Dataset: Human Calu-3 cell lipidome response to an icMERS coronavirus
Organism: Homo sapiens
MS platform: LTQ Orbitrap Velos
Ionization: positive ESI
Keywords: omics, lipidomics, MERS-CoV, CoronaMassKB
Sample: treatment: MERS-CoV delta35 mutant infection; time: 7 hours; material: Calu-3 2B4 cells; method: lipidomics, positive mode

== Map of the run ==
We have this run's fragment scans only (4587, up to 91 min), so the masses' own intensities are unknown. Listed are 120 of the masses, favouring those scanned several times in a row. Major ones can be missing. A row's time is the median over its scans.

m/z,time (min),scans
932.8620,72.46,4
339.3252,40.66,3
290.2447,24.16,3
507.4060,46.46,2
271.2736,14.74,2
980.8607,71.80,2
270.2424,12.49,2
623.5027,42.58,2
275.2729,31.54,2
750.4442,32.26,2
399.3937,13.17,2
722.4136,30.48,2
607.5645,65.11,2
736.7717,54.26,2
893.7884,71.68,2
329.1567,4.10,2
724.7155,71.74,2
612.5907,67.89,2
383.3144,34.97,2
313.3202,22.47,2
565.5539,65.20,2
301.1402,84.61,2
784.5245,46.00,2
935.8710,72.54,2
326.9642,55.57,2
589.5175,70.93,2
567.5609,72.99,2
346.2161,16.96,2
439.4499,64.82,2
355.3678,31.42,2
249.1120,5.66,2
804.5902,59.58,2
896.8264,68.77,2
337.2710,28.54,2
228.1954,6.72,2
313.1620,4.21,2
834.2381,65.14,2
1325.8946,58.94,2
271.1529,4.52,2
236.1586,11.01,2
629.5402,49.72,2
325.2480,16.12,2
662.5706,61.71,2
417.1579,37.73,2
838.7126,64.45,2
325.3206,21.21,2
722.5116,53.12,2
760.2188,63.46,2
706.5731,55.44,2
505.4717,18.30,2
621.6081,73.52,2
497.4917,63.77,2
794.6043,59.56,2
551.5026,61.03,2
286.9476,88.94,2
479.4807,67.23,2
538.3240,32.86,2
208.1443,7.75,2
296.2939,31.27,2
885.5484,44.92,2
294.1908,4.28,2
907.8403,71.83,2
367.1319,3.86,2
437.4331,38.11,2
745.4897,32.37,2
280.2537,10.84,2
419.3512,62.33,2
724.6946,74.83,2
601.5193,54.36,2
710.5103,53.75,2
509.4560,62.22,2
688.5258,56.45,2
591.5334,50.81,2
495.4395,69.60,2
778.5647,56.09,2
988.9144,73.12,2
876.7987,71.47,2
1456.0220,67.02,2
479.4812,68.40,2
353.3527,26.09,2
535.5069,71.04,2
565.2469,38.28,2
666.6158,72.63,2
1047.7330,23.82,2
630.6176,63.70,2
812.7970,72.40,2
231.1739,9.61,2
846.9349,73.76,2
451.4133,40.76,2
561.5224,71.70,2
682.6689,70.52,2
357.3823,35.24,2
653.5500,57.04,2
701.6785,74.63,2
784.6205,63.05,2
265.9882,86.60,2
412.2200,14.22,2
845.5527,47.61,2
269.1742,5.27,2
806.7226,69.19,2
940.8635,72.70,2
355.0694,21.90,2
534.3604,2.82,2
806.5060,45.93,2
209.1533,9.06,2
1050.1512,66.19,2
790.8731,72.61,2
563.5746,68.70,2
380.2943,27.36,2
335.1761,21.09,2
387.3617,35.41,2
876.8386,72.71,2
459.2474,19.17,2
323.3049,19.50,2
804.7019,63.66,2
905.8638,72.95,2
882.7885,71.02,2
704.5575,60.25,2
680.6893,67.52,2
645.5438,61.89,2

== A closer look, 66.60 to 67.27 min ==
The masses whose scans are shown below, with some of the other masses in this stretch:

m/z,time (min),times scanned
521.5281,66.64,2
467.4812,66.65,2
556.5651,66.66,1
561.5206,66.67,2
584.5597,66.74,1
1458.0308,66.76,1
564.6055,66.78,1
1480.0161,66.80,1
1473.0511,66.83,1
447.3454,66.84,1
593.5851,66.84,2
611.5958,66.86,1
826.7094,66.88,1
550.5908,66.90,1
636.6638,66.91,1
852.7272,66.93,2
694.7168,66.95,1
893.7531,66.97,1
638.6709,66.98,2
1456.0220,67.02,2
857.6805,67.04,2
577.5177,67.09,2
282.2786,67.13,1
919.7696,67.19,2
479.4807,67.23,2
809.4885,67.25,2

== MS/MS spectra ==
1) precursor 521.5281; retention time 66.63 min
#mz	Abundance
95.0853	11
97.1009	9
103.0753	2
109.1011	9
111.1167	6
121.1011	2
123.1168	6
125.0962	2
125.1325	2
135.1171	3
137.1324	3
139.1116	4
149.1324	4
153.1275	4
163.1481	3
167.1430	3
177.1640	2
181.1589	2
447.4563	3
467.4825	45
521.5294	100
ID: Ion formula probably C35H69O2+. This ion alone may not settle the call. (p = 0.80).
Peak formulas, by exact mass: 521.5294 precursor; 467.4825 C31H63O2+ (loss of C4H6); 447.4563 C31H59O+ (loss of C4H10O); 181.1589 C12H21O+; 177.1640 C13H21+; 167.1430 C11H19O+; 163.1481 C12H19+; 153.1275 C10H17O+; 149.1324 C11H17+; 139.1116 C9H15O+; 137.1324 C10H17+; 135.1171 C10H15+; 125.1325 C9H17+; 125.0962 C8H13O+; 123.1168 C9H15+; 121.1011 C9H13+; 111.1167 C8H15+; 109.1011 C8H13+; 103.0753 C5H11O2+; 97.1009 C7H13+; 95.0853 C7H11+

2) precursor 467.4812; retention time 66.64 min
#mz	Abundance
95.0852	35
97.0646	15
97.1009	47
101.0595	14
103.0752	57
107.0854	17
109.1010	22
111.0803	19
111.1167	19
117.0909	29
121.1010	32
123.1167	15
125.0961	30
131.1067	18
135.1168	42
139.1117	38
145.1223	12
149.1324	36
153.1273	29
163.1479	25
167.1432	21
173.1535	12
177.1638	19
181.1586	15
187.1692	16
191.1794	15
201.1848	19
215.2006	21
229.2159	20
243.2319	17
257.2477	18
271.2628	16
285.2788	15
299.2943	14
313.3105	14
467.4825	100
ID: Ion formula probably C31H63O2+. (p = 0.76). Class: Fatty Acyls.
Peak formulas, by exact mass: 467.4825 precursor; 313.3105 C20H41O2+ (loss of C11H22); 299.2943 C19H39O2+ (loss of C12H24); 285.2788 C18H37O2+ (loss of C13H26); 271.2628 C17H35O2+ (loss of C14H28); 257.2477 C16H33O2+; 243.2319 C15H31O2+; 229.2159 C14H29O2+; 215.2006 C13H27O2+; 201.1848 C12H25O2+; 191.1794 C14H23+; 187.1692 C11H23O2+; 181.1586 C12H21O+; 177.1638 C13H21+; 173.1535 C10H21O2+; 167.1432 C11H19O+; 163.1479 C12H19+; 153.1273 C10H17O+; 149.1324 C11H17+; 145.1223 C8H17O2+; 139.1117 C9H15O+; 135.1168 C10H15+; 131.1067 C7H15O2+; 125.0961 C8H13O+; 123.1167 C9H15+; 121.1010 C9H13+; 117.0909 C6H13O2+; 111.1167 C8H15+; 111.0803 C7H11O+; 109.1010 C8H13+; 107.0854 C8H11+; 103.0752 C5H11O2+; 101.0595 C5H9O2+; 97.1009 C7H13+; 97.0646 C6H9O+; 95.0852 C7H11+

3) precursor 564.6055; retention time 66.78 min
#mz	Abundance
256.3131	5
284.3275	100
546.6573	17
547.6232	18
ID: Ion formula C38H78NO+; adduct and structure open. A better scan would help confirm this.

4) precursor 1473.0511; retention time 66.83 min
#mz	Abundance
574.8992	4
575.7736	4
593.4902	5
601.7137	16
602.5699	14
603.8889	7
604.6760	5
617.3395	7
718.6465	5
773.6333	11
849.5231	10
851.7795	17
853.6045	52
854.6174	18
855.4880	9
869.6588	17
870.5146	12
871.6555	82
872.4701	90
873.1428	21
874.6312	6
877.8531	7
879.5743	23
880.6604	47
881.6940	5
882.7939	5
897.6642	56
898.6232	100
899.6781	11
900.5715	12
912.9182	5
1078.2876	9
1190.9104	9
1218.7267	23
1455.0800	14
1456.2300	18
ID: Ion formula probably C81H152NO17P2+. A better scan would help confirm this. Much of the strong signal is not assigned to this ion.

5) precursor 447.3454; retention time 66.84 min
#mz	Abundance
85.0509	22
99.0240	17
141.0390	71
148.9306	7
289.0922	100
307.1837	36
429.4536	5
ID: Ion formula probably C28H47O4+. A better scan would help confirm this. Much of the strong signal is not assigned to this ion.

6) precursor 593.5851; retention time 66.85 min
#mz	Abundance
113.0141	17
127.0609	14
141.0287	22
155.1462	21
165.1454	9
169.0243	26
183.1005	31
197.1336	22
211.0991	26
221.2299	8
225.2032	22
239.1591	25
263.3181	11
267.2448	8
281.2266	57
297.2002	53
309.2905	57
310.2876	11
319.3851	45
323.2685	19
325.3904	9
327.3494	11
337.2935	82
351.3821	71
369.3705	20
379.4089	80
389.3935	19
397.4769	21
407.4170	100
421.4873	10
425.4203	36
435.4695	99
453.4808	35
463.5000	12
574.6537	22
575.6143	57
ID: Ion formula probably C39H77O3+. A better scan would help confirm this. Much of the strong signal is not assigned to this ion.

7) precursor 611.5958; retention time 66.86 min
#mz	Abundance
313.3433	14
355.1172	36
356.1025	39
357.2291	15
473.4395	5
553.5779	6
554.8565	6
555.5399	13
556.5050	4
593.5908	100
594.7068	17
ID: Ion formula probably C39H79O4+.

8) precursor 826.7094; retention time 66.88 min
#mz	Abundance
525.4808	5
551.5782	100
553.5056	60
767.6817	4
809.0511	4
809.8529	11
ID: Ion formula C49H96NO8+; adduct and structure open. A better scan would help confirm this.

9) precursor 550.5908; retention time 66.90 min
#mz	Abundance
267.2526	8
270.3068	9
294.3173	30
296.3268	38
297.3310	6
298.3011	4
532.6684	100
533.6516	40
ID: Likely inorganic or metal-containing ion. (p = 0.80)

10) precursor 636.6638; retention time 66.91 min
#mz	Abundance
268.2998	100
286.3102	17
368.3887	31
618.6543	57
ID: Tentatively N-[(2S,3R)-3-hydroxyoctadecan-2-yl]tetracosanamide, CCCCCCCCCCCCCCCCCCCCCCCC(=O)NC(C)C(O)CCCCCCCCCCCCCCC or a related isomer (C42H85NO2, [M+H]+). (p = 0.53).
Peak formulas, by exact mass: 618.6543 C42H84NO+ (loss of H2O); 368.3887 C24H50NO+; 286.3102 C18H40NO+; 268.2998 C18H38N+

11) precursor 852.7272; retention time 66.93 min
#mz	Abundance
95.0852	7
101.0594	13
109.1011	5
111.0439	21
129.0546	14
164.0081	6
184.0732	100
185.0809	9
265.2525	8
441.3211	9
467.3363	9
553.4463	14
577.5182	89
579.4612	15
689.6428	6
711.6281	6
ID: Small ions: 129.0546 C6H9O3+, 111.0439 C6H7O2+, 101.0594 C5H9O2+, 95.0852 C7H11+.

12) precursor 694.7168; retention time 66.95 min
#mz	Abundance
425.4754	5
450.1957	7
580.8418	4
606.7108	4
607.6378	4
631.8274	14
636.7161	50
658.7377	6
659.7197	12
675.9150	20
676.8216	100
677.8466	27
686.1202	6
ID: Likely inorganic or metal-containing ion. (p = 0.65)

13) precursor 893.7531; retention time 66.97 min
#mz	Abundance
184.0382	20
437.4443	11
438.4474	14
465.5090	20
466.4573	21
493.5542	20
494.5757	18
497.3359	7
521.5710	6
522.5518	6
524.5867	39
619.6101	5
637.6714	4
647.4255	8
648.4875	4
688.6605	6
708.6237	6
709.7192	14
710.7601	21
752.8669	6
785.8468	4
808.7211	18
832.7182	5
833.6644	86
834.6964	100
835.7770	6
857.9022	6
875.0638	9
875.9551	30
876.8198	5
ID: Ion formula probably C53H101N2O8+. This ion alone may not settle the call.

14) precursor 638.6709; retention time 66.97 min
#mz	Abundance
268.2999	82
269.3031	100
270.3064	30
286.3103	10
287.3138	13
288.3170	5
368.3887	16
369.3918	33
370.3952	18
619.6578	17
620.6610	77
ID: Ion formula probably C42H86NO2+. The selected precursor is its M+2 isotope peak.

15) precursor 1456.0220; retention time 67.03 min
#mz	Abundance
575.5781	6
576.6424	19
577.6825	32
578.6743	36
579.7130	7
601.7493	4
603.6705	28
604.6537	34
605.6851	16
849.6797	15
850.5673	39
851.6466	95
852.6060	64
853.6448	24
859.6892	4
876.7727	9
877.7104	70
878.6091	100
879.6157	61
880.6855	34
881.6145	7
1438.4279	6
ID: Ion formula probably C81H149O17P2+. This ion alone may not settle the call. Much of the strong signal is not assigned to this ion.

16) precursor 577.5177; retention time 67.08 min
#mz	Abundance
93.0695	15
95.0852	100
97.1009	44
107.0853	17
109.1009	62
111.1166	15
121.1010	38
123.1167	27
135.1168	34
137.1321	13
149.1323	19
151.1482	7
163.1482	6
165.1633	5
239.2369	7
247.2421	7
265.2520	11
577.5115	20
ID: Ion formula C37H69O4+; adduct and structure open. (p = 1.00). Class: Glycerolipids.
Peak formulas, by exact mass: 265.2520 C18H33O+; 247.2421 C18H31+; 239.2369 C16H31O+; 165.1633 C12H21+; 163.1482 C12H19+; 151.1482 C11H19+; 149.1323 C11H17+; 137.1321 C10H17+; 135.1168 C10H15+; 123.1167 C9H15+; 121.1010 C9H13+; 111.1166 C8H15+; 109.1009 C8H13+; 107.0853 C8H11+; 97.1009 C7H13+; 95.0852 C7H11+; 93.0695 C7H9+

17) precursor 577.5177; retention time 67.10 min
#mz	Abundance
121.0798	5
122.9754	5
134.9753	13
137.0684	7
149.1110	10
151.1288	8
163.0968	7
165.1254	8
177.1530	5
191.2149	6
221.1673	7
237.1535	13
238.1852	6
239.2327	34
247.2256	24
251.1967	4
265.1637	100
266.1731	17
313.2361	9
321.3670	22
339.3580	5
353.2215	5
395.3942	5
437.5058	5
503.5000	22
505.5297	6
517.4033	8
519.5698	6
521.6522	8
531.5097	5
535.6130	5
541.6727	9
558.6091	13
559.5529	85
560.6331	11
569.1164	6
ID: Ion formula C37H69O4+; adduct and structure open. A better scan would help confirm this. Much of the strong signal is not assigned to this ion.

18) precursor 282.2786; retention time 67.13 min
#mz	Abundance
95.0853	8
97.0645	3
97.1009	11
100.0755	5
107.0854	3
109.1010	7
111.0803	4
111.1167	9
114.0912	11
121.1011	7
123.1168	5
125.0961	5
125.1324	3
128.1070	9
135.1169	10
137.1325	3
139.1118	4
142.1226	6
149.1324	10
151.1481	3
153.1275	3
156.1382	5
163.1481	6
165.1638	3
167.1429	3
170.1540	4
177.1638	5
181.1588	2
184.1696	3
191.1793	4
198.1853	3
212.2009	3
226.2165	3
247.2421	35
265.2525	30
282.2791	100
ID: C18H35NO, seen as [M+H]+: FA 18:1 amide.
Peak formulas, by exact mass: 282.2791 precursor; 265.2525 C18H33O+ (loss of NH3); 247.2421 C18H31+ (loss of H2O + NH3); 226.2165 C14H28NO+ (loss of C4H8); 212.2009 C13H26NO+ (loss of C5H10); 198.1853 C12H24NO+ (loss of C6H12); 184.1696 C11H22NO+ (loss of C7H14); 181.1588 C12H21O+ (loss of C6H15N); 170.1540 C10H20NO+ (loss of C8H16); 167.1429 C11H19O+ (loss of C7H17N); 165.1638 C12H21+ (loss of C6H15NO); 156.1382 C9H18NO+ (loss of C9H18); 153.1275 C10H17O+ (loss of C8H19N); 151.1481 C11H19+ (loss of C7H17NO); 149.1324 C11H17+; 142.1226 C8H16NO+ (loss of C10H20); 139.1118 C9H15O+ (loss of C9H21N); 137.1325 C10H17+ (loss of C8H19NO); 135.1169 C10H15+; 128.1070 C7H14NO+ (loss of C11H22); 125.1324 C9H17+ (loss of C9H19NO); 125.0961 C8H13O+ (loss of C10H23N); 123.1168 C9H15+ (loss of C9H21NO); 121.1011 C9H13+; 114.0912 C6H12NO+ (loss of C12H24); 111.1167 C8H15+ (loss of C10H21NO); 111.0803 C7H11O+ (loss of C11H25N); 109.1010 C8H13+ (loss of C10H23NO); 107.0854 C8H11+; 100.0755 C5H10NO+ (loss of C13H26); 97.1009 C7H13+ (loss of C11H23NO); 97.0645 C6H9O+ (loss of C12H27N); 95.0853 C7H11+ (loss of C11H25NO)

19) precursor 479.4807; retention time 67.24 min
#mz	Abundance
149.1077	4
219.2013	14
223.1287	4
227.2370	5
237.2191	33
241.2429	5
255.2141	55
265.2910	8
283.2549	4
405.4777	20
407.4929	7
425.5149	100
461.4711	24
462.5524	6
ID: Ion formula probably C32H63O2+. A better scan would help confirm this. Much of the strong signal is not assigned to this ion.

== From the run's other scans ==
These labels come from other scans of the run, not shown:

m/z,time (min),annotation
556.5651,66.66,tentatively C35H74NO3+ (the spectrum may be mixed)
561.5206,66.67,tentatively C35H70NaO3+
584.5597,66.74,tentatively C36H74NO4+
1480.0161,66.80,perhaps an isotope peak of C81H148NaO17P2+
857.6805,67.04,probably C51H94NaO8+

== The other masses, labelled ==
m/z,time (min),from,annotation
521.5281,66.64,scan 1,tentatively C35H69O2+
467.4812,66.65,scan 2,tentatively C31H63O2+
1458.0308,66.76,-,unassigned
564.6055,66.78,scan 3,probably C38H78NO+
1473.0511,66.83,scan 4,tentatively C81H152NO17P2+ (the spectrum may be mixed)
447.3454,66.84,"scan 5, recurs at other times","tentatively C28H47O4+ (the spectrum may be mixed) (perhaps background, or a peak's tail)"
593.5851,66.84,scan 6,tentatively C39H77O3+ (the spectrum may be mixed)
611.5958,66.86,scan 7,tentatively C39H79O4+
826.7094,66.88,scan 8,probably C49H96NO8+
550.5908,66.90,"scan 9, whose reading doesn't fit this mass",unassigned
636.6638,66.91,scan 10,"tentatively N-[(2S,3R)-3-hydroxyoctadecan-2-yl]tetracosanamide or an isomer, C42H85NO2 [M+H]+"
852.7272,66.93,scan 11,unassigned
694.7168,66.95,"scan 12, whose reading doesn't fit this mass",unassigned
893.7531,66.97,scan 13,tentatively C53H101N2O8+
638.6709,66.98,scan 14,perhaps an isotope peak of C42H86NO2+
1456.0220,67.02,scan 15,tentatively C81H149O17P2+ (the spectrum may be mixed)
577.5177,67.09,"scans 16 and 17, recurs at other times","C37H69O4+ (perhaps background, or a peak's tail)"
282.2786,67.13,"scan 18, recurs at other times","putatively FA 18:1 amide, C18H35NO [M+H]+, usually a lab contaminant (perhaps background, or a peak's tail)"
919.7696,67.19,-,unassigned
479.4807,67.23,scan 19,tentatively C32H63O2+ (the spectrum may be mixed)
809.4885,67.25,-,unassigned